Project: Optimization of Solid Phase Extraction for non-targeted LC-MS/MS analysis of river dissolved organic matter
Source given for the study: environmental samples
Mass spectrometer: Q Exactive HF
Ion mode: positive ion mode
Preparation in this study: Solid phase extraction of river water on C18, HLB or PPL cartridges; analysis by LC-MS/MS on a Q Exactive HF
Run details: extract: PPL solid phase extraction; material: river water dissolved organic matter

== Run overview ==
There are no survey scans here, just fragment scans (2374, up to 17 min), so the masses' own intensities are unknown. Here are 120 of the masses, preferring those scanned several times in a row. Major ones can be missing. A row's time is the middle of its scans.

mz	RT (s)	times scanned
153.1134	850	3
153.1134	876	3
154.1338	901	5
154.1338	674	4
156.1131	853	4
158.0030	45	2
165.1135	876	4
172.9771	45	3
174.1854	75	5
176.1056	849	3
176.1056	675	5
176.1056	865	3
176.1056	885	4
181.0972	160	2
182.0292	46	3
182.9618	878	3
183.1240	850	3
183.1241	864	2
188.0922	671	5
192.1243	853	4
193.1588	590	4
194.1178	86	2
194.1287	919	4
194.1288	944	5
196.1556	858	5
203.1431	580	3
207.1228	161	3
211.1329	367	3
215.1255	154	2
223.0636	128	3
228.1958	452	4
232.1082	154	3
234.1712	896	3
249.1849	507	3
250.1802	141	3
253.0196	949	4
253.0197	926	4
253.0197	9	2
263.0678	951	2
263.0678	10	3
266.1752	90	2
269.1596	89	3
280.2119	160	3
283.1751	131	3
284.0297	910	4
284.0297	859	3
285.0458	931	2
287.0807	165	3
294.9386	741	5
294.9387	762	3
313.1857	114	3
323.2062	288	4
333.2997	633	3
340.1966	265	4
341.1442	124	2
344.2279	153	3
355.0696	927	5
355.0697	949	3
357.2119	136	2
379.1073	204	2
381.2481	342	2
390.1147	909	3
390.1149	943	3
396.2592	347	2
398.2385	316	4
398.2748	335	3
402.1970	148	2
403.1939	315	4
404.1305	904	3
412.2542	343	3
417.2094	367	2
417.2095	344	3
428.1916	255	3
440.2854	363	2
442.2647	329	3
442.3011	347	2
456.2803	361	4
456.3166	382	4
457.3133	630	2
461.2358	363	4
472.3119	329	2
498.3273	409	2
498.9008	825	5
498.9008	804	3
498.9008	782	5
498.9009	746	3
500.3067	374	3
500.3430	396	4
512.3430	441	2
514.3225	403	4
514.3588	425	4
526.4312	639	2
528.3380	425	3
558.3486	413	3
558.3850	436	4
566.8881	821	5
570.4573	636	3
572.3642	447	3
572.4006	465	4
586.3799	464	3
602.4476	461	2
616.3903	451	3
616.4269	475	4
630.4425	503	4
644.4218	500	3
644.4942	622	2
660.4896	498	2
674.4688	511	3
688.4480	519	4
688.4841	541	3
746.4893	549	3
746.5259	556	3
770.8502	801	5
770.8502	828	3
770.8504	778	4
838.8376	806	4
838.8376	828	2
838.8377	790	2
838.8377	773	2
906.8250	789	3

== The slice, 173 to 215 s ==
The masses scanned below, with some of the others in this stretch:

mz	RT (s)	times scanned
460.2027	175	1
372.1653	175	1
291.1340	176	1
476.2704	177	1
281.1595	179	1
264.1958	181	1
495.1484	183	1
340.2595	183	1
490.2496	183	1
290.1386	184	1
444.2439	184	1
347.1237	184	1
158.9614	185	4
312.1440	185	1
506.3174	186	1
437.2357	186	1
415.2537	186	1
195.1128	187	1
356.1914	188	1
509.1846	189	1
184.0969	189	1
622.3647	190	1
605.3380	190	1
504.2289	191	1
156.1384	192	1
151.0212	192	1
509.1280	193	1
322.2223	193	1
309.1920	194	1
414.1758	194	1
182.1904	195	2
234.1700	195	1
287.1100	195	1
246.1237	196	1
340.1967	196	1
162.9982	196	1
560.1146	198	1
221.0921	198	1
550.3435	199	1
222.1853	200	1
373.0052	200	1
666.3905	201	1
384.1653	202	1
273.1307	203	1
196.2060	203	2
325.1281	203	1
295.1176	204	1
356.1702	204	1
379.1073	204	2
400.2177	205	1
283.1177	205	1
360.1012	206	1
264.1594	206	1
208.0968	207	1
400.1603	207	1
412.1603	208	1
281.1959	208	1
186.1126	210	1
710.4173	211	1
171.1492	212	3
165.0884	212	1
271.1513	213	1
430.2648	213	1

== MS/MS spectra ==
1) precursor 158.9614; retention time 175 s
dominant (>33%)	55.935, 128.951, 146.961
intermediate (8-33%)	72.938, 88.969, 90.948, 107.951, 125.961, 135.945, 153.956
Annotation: Reads as salt cluster ion.

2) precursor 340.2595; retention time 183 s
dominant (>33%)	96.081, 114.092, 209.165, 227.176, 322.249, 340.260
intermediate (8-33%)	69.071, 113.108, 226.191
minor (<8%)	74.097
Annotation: Likely O=C1CCCCCNC(=O)CCCCCNC(=O)CCCCCN1 (C18H33N3O3, [M+H]+). Class: Lactams.
Peak assignments:
  340.260 C18H34N3O3+ (precursor)
  322.249 C18H32N3O2+
  227.176 C12H23N2O2+
  226.191 C12H24N3O+
  209.165 C12H21N2O+
  114.092 C6H12NO+
  113.108 C6H13N2+
  96.081 C6H10N+
  74.097 C4H12N+
  69.071 C5H9+
Candidates for C18H33N3O3 [M+H]+, with the chance of each:
  O=C1CCCCCNC(=O)CCCCCNC(=O)CCCCCN1 (0.75)
  other (0.25)

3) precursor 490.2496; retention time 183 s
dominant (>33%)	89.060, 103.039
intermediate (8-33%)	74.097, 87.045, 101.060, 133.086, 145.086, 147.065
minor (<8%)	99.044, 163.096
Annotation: Likely formula C19H36O13 ([M+NH4]+, ion C19H40NO13+).
Peak assignments:
  163.096 C7H15O4+
  147.065 C6H11O4+
  145.086 C7H13O3+
  133.086 C6H13O3+
  103.039 C4H7O3+
  101.060 C5H9O2+
  99.044 C5H7O2+
  89.060 C4H9O2+
  87.045 C4H7O2+

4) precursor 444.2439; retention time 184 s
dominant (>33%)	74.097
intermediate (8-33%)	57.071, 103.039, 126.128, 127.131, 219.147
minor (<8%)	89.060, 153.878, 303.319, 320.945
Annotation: Candidate ion formulas, none certain: C18H38NO11+, score 0.59. Under C18H38NO11+: fragment formulas: 103.039 C4H7O3+, 57.071 C4H9+.

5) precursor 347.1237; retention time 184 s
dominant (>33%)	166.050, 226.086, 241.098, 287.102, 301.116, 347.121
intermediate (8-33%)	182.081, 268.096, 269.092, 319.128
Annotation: Losses from the precursor: CO to 319.128, C2H4O2 to 287.102.

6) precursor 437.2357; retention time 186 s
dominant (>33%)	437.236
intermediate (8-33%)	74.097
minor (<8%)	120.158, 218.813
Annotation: Ion formula C18H38NaO10+; adduct and structure open. Another ion of the same compound would help confirm this.

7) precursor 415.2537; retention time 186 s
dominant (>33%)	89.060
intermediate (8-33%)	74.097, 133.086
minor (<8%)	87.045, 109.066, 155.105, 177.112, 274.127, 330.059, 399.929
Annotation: Nonaethylene glycol, OCCOCCOCCOCCOCCOCCOCCOCCOCCO; C18H38O10, [M+H]+. No standard was run. Class: Organooxygen compounds.
Peak assignments:
  133.086 C6H13O3+
  89.060 C4H9O2+
  87.045 C4H7O2+
Candidates for C18H38O10 [M+H]+, with the chance of each:
  Nonaethylene glycol, OCCOCCOCCOCCOCCOCCOCCOCCOCCO (0.90)
  other (0.10)

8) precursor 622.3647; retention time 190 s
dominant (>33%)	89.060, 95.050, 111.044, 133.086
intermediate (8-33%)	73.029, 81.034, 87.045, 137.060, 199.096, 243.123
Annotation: Ion formula probably C26H56NO15+. This spectrum alone may not be enough to confirm it.
Peak assignments:
  243.123 C12H19O5+
  199.096 C10H15O4+
  137.060 C8H9O2+
  133.086 C6H13O3+
  111.044 C6H7O2+
  95.050 C6H7O+
  89.060 C4H9O2+
  87.045 C4H7O2+
  81.034 C5H5O+
  73.029 C3H5O2+

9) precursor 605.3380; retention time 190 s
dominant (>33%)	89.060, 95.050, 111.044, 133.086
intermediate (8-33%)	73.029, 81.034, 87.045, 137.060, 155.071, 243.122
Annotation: Candidate ion formulas, none certain: C26H53O15+, score 0.87. If right, neutral C26H52O15, [M+H]+. Under C26H53O15+: peaks explained: 243.122 C12H19O5+, 155.071 C8H11O3+, 137.060 C8H9O2+, 133.086 C6H13O3+, 111.044 C6H7O2+, 95.050 C6H7O+, 89.060 C4H9O2+, 87.045 C4H7O2+, 81.034 C5H5O+, 73.029 C3H5O2+.

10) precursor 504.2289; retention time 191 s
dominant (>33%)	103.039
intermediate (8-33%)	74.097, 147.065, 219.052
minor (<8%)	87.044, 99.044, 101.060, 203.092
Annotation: Small ions: 147.065 C6H11O4+, 103.039 C4H7O3+, 99.044 C5H7O2+, 87.044 C4H7O2+, 74.097 C4H12N+.

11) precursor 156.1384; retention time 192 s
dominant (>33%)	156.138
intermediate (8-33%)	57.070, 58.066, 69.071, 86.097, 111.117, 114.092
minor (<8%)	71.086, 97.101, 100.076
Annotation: Likely the lipid FA 9:1 amide (C9H17NO, [M+H]+).
Peak assignments:
  156.138 C9H18NO+ (precursor)
  114.092 C6H12NO+
  111.117 C8H15+
  100.076 C5H10NO+
  97.101 C7H13+
  86.097 C5H12N+
  71.086 C5H11+
  69.071 C5H9+
  58.066 C3H8N+
  57.070 C4H9+

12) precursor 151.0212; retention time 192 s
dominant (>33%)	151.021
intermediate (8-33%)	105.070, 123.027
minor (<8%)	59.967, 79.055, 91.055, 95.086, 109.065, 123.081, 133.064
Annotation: Ion formula probably C8H7OS+.
Peak assignments:
  151.021 C8H7OS+ (precursor)
  123.027 C7H7S+
  91.055 C7H7+
  79.055 C6H7+
Candidates for C8H8O2S [M+H-H2O]+, with the chance of each:
  2-methylsulfanylbenzoic acid, CSc1ccccc1C(=O)O (0.33)
  other (0.67)

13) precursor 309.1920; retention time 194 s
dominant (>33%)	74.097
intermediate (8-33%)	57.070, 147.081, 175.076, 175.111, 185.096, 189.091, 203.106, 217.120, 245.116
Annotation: Small ions: 57.070 C4H9+.

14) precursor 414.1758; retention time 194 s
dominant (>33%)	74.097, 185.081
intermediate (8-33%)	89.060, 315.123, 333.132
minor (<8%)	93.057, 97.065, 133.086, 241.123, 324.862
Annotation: Ion formula probably C19H28NO9+.
Peak assignments:
  315.123 C18H19O5+
  241.123 C16H17O2+
  185.081 C9H13O4+
  133.086 C6H13O3+
  97.065 C6H9O+
  89.060 C4H9O2+
  74.097 C4H12N+
Candidates for C19H27NO9 [M+H]+, with the chance of each:
  CCN(CC)Cc1c(O)c(OC)c(O)c2c1C(=O)OC1C2OC(CO)C(O)C1O (0.27)
  other (0.73)

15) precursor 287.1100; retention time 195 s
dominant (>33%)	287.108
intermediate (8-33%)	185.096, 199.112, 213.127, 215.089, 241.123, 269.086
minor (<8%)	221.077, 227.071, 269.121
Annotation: Not annotated.

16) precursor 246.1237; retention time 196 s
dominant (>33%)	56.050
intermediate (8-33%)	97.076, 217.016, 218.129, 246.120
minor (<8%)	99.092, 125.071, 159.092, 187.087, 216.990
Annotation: [M+H]+ of C13H15N3O2; best candidate, uncertain: Cc1c(N(C)C=O)c(=O)n(-c2ccccc2)n1C. Class: Azoles.
Peak assignments:
  218.129 C12H16N3O+
  187.087 C11H11N2O+
  159.092 C10H11N2+
  125.071 C6H9N2O+
  99.092 C5H11N2+
  97.076 C5H9N2+
  56.050 C3H6N+
Candidates for C13H15N3O2 [M+H]+, with the chance of each:
  Cc1c(N(C)C=O)c(=O)n(-c2ccccc2)n1C (0.62)
  CN(C)c1c(C=O)n(C)n(-c2ccccc2)c1=O (0.03)
  other (0.35)

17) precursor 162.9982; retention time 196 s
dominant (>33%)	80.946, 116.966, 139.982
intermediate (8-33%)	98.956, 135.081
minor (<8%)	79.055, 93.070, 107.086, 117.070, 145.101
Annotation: Reads as inorganic or metal-containing ion. A better scan would help confirm this.

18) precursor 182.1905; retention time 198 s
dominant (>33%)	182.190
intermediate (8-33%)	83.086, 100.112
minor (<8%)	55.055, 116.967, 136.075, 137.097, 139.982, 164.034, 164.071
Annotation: Ion formula C12H24N+; adduct and structure open. Class: Organonitrogen compounds.
Peak assignments:
  182.190 C12H24N+ (precursor)
  100.112 C6H14N+
  83.086 C6H11+
  55.055 C4H7+

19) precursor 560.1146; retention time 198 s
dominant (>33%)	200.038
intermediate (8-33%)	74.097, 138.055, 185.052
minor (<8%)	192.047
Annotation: Ion formula probably C22H24F2N3O10S+.
Peak assignments:
  138.055 C7H8NO2+
  74.097 C4H12N+

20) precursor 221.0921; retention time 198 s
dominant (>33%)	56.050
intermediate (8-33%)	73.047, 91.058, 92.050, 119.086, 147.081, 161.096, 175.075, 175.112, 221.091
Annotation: Likely formula C11H12N2O3 ([M+H]+, ion C11H13N2O3+).
Peak assignments:
  221.091 C11H13N2O3+ (precursor)
  147.081 C10H11O+
  119.086 C9H11+
  92.050 C6H6N+
  56.050 C3H6N+
Candidates for C11H12N2O3 [M+H]+, with the chance of each:
  1-(phenylcarbamoyl)azetidine-2-carboxylic acid, O=C(O)C1CCN1C(=O)Nc1ccccc1 (0.18)
  other (0.82)

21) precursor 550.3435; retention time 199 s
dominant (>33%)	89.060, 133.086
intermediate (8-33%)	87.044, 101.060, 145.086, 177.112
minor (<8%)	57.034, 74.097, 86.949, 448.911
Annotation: Tentatively OCCOCCOCCOCC(COCCOCCO)(COCCOCCO)COCCOCCO or a related isomer (C23H48O13, [M+NH4]+).
Peak assignments:
  177.112 C8H17O4+
  145.086 C7H13O3+
  133.086 C6H13O3+
  101.060 C5H9O2+
  89.060 C4H9O2+
  87.044 C4H7O2+
  57.034 C3H5O+

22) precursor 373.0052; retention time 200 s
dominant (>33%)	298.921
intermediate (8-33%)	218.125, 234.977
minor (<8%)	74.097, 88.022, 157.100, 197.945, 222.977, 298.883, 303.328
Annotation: Reads as inorganic or metal-containing ion.

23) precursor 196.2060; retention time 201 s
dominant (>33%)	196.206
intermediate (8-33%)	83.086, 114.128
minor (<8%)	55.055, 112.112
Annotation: [M+H]+ of C13H25N; best candidate, uncertain: N,N-Dicyclohexylmethylamine, CN(C1CCCCC1)C1CCCCC1. Class: Organonitrogen compounds.
Peak assignments:
  196.206 C13H26N+ (precursor)
  114.128 C7H16N+
  83.086 C6H11+
  55.055 C4H7+
Candidates for C13H25N [M+H]+, with the chance of each:
  N,N-Dicyclohexylmethylamine, CN(C1CCCCC1)C1CCCCC1 (0.60)
  N-hept-6-enylcyclohexanamine, C=CCCCCCNC1CCCCC1 (0.07)
  other (0.33)

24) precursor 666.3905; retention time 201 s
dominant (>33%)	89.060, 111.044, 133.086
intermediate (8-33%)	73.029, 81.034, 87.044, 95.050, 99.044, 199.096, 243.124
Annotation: Likely formula C14H28O8 ([2M+NH4]+, ion C28H60NO16+). Another ion of the same compound would help confirm this.
Peak assignments:
  243.124 C12H19O5+
  199.096 C10H15O4+
  133.086 C6H13O3+
  111.044 C6H7O2+
  99.044 C5H7O2+
  95.050 C6H7O+
  89.060 C4H9O2+
  87.044 C4H7O2+
  81.034 C5H5O+
  73.029 C3H5O2+

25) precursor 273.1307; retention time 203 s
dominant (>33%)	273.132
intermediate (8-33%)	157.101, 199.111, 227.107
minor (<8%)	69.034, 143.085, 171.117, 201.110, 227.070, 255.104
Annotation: Ion formula probably C11H22NaO6+. Another ion of the same compound would help confirm this.

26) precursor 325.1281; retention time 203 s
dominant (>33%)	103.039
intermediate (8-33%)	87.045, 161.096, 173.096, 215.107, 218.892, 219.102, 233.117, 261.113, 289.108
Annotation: Likely formula C16H20O7 ([M+H]+, ion C16H21O7+).
Peak assignments:
  289.108 C16H17O5+
  261.113 C15H17O4+
  233.117 C14H17O3+
  219.102 C13H15O3+
  215.107 C14H15O2+
  173.096 C12H13O+
  161.096 C11H13O+
  103.039 C4H7O3+
  87.045 C4H7O2+

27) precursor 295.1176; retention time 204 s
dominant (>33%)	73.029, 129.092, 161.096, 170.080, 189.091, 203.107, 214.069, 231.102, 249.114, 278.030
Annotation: Likely formula C15H18O6 ([M+H]+, ion C15H19O6+).
Peak assignments:
  231.102 C14H15O3+
  203.107 C13H15O2+
  189.091 C12H13O2+
  161.096 C11H13O+
  129.092 C7H13O2+
  73.029 C3H5O2+
Candidates for C15H18O6 [M+H]+, with the chance of each:
  Merrilactone A, CC12OC3C4(C)C(=O)OCC4(C)C4(CC1O)OC(=O)CC324 (0.44)
  Cyclocalopin F, C=C1C(=O)C(O)C23CC1OC2(C)OC1C(=O)OCC(C)C13 (0.06)
  other (0.50)

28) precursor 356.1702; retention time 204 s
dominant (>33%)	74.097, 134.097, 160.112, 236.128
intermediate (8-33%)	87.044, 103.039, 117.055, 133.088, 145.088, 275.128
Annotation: Likely formula C17H25NO7 ([M+H]+, ion C17H26NO7+). Class: Benzene and substituted derivatives.
Peak assignments:
  275.128 C16H19O4+
  236.128 C13H18NO3+
  160.112 C11H14N+
  145.088 C10H11N+•
  134.097 C9H12N+
  133.088 C9H11N+•
  117.055 C5H9O3+
  103.039 C4H7O3+
  87.044 C4H7O2+
  74.097 C4H12N+

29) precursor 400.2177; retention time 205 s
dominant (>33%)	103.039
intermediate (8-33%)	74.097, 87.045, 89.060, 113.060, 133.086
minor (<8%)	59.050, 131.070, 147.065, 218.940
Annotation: Ion formula probably C16H34NO10+.
Peak assignments:
  147.065 C6H11O4+
  133.086 C6H13O3+
  131.070 C6H11O3+
  113.060 C6H9O2+
  103.039 C4H7O3+
  89.060 C4H9O2+
  87.045 C4H7O2+
  74.097 C4H12N+
  59.050 C3H7O+

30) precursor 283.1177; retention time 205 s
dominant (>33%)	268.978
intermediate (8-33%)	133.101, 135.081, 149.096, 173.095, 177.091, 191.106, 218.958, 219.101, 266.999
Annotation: Likely formula C14H18O6 ([M+H]+, ion C14H19O6+).

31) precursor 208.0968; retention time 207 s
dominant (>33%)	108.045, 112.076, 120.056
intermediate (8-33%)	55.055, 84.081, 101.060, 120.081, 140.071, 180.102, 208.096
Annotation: Ion formula C11H14NO3+; adduct and structure open.
Peak assignments:
  208.096 C11H14NO3+ (precursor)
  180.102 C10H14NO2+
  140.071 C7H10NO2+
  120.081 C8H10N+
  112.076 C6H10NO+
  108.045 C6H6NO+
  101.060 C5H9O2+
  84.081 C5H10N+
  55.055 C4H7+

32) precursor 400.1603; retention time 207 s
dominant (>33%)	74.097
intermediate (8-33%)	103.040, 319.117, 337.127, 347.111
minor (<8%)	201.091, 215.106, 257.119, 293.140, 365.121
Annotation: Ion formula probably C18H26NO9+.
Peak assignments:
  319.117 C17H19O6+
  293.140 C16H21O5+
  215.106 C14H15O2+
  201.091 C13H13O2+
  103.040 C4H7O3+
  74.097 C4H12N+

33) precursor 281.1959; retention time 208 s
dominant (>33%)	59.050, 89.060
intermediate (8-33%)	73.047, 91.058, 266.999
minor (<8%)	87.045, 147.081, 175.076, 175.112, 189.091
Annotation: Likely formula C13H28O6 ([M+H]+, ion C13H29O6+).
Peak assignments:
  147.081 C10H11O+
  89.060 C4H9O2+
  87.045 C4H7O2+
  59.050 C3H7O+

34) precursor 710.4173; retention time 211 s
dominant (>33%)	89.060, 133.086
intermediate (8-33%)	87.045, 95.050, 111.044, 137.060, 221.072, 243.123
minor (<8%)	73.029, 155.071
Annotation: Small ions: 137.060 C8H9O2+, 133.086 C6H13O3+, 111.044 C6H7O2+, 95.050 C6H7O+, 89.060 C4H9O2+, 87.045 C4H7O2+. Possible markers: 133.086 (polyethylene glycol unit), 89.060 (polyethylene glycol unit).

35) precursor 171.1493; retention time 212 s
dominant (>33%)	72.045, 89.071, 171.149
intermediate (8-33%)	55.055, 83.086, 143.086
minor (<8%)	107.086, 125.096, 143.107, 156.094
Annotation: Likely formula C9H18N2O ([M+H]+, ion C9H19N2O+).
Peak assignments:
  171.149 C9H19N2O+ (precursor)
  125.096 C8H13O+
  107.086 C8H11+
  89.071 C3H9N2O+
  83.086 C6H11+
  72.045 C3H6NO+
  55.055 C4H7+
Candidates for C9H18N2O [M+H]+, with the chance of each:
  3-Cyclohexyl-1,1-dimethylurea, CN(C)C(=O)NC1CCCCC1 (0.37)
  other (0.63)

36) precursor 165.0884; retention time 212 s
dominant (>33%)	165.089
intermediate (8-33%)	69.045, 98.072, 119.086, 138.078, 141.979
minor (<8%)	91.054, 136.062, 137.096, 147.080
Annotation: Ion formula probably C6H9N6+. This spectrum alone may not be enough to confirm it.
Peak assignments:
  165.089 C6H9N6+ (precursor)
  138.078 C5H8N5+
  136.062 C5H6N5+
  98.072 C4H8N3+
  69.045 C3H5N2+

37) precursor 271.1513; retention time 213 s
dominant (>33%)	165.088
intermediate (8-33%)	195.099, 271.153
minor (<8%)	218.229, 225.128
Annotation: No confident match or formula.

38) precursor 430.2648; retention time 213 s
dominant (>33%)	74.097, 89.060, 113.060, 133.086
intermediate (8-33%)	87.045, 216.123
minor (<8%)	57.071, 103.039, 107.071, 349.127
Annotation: Ion formula probably C18H40NO10+.
Peak assignments:
  216.123 C10H18NO4+
  133.086 C6H13O3+
  113.060 C6H9O2+
  107.071 C4H11O3+
  103.039 C4H7O3+
  89.060 C4H9O2+
  87.045 C4H7O2+
  57.071 C4H9+

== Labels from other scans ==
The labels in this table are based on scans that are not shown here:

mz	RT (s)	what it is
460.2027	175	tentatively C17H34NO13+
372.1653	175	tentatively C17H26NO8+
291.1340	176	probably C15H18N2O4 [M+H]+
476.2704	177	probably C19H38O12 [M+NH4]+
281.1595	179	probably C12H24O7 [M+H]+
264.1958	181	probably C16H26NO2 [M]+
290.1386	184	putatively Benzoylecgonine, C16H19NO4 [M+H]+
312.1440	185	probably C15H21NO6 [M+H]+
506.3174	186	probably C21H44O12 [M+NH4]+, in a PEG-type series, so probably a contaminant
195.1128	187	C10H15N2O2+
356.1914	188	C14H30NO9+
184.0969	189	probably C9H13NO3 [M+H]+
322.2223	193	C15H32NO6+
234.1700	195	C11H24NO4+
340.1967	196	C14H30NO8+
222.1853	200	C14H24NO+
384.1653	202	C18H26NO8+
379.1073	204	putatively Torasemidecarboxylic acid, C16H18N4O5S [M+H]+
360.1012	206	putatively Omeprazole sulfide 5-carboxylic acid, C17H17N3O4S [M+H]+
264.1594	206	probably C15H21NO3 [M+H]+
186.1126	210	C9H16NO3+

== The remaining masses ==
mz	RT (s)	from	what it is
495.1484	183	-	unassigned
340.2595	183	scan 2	likely O=C1CCCCCNC(=O)CCCCCNC(=O)CCCCCN1, C18H33N3O3 [M+H]+, usually a lab contaminant
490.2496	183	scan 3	probably C19H36O13 [M+NH4]+
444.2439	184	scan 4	unassigned
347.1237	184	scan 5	unassigned
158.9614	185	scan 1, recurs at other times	probably a salt cluster ion (perhaps background, or a peak's tail)
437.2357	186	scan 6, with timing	probably [M+Na]+ of the molecule that gives 415.2537 (Nonaethylene glycol), usually a lab contaminant
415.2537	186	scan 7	Nonaethylene glycol, C18H38O10 [M+H]+, usually a lab contaminant
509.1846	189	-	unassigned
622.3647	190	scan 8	tentatively C26H56NO15+
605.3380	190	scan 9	unassigned
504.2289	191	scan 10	unassigned
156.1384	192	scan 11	likely FA 9:1 amide, C9H17NO [M+H]+
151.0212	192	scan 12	tentatively C8H7OS+
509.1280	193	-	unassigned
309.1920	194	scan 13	unassigned
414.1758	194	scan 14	tentatively C19H28NO9+
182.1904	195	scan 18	C12H24N+
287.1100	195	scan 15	unassigned
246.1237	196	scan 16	tentatively Cc1c(N(C)C=O)c(=O)n(-c2ccccc2)n1C, C13H15N3O2 [M+H]+
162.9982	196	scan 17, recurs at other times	probably an inorganic or metal-containing ion (perhaps background, or a peak's tail)
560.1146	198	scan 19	tentatively C22H24F2N3O10S+
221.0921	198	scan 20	probably C11H12N2O3 [M+H]+
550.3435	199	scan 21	tentatively OCCOCCOCCOCC(COCCOCCO)(COCCOCCO)COCCOCCO or an isomer, C23H48O13 [M+NH4]+, usually a lab contaminant
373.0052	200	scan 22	probably an inorganic or metal-containing ion
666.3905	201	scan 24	probably C14H28O8 [2M+NH4]+
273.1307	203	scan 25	tentatively C11H22NaO6+
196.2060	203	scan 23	tentatively N,N-Dicyclohexylmethylamine, C13H25N [M+H]+, usually a lab contaminant
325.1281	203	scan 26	probably C16H20O7 [M+H]+
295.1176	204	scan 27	probably C15H18O6 [M+H]+
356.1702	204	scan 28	probably C17H25NO7 [M+H]+
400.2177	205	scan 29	tentatively C16H34NO10+
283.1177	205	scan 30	probably C14H18O6 [M+H]+
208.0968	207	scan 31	C11H14NO3+
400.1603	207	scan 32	tentatively C18H26NO9+
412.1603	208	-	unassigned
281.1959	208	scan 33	probably C13H28O6 [M+H]+
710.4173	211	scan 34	unassigned
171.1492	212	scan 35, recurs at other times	probably C9H18N2O [M+H]+ (perhaps background, or a peak's tail)
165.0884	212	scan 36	tentatively C6H9N6+
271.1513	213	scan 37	unassigned
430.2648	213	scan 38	tentatively C18H40NO10+

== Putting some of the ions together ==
- At 186 s, 2 masses probably come from one molecule, Nonaethylene glycol (C18H38O10), usually a lab contaminant: 415.2537 [M+H]+ and 437.2357 [M+Na]+.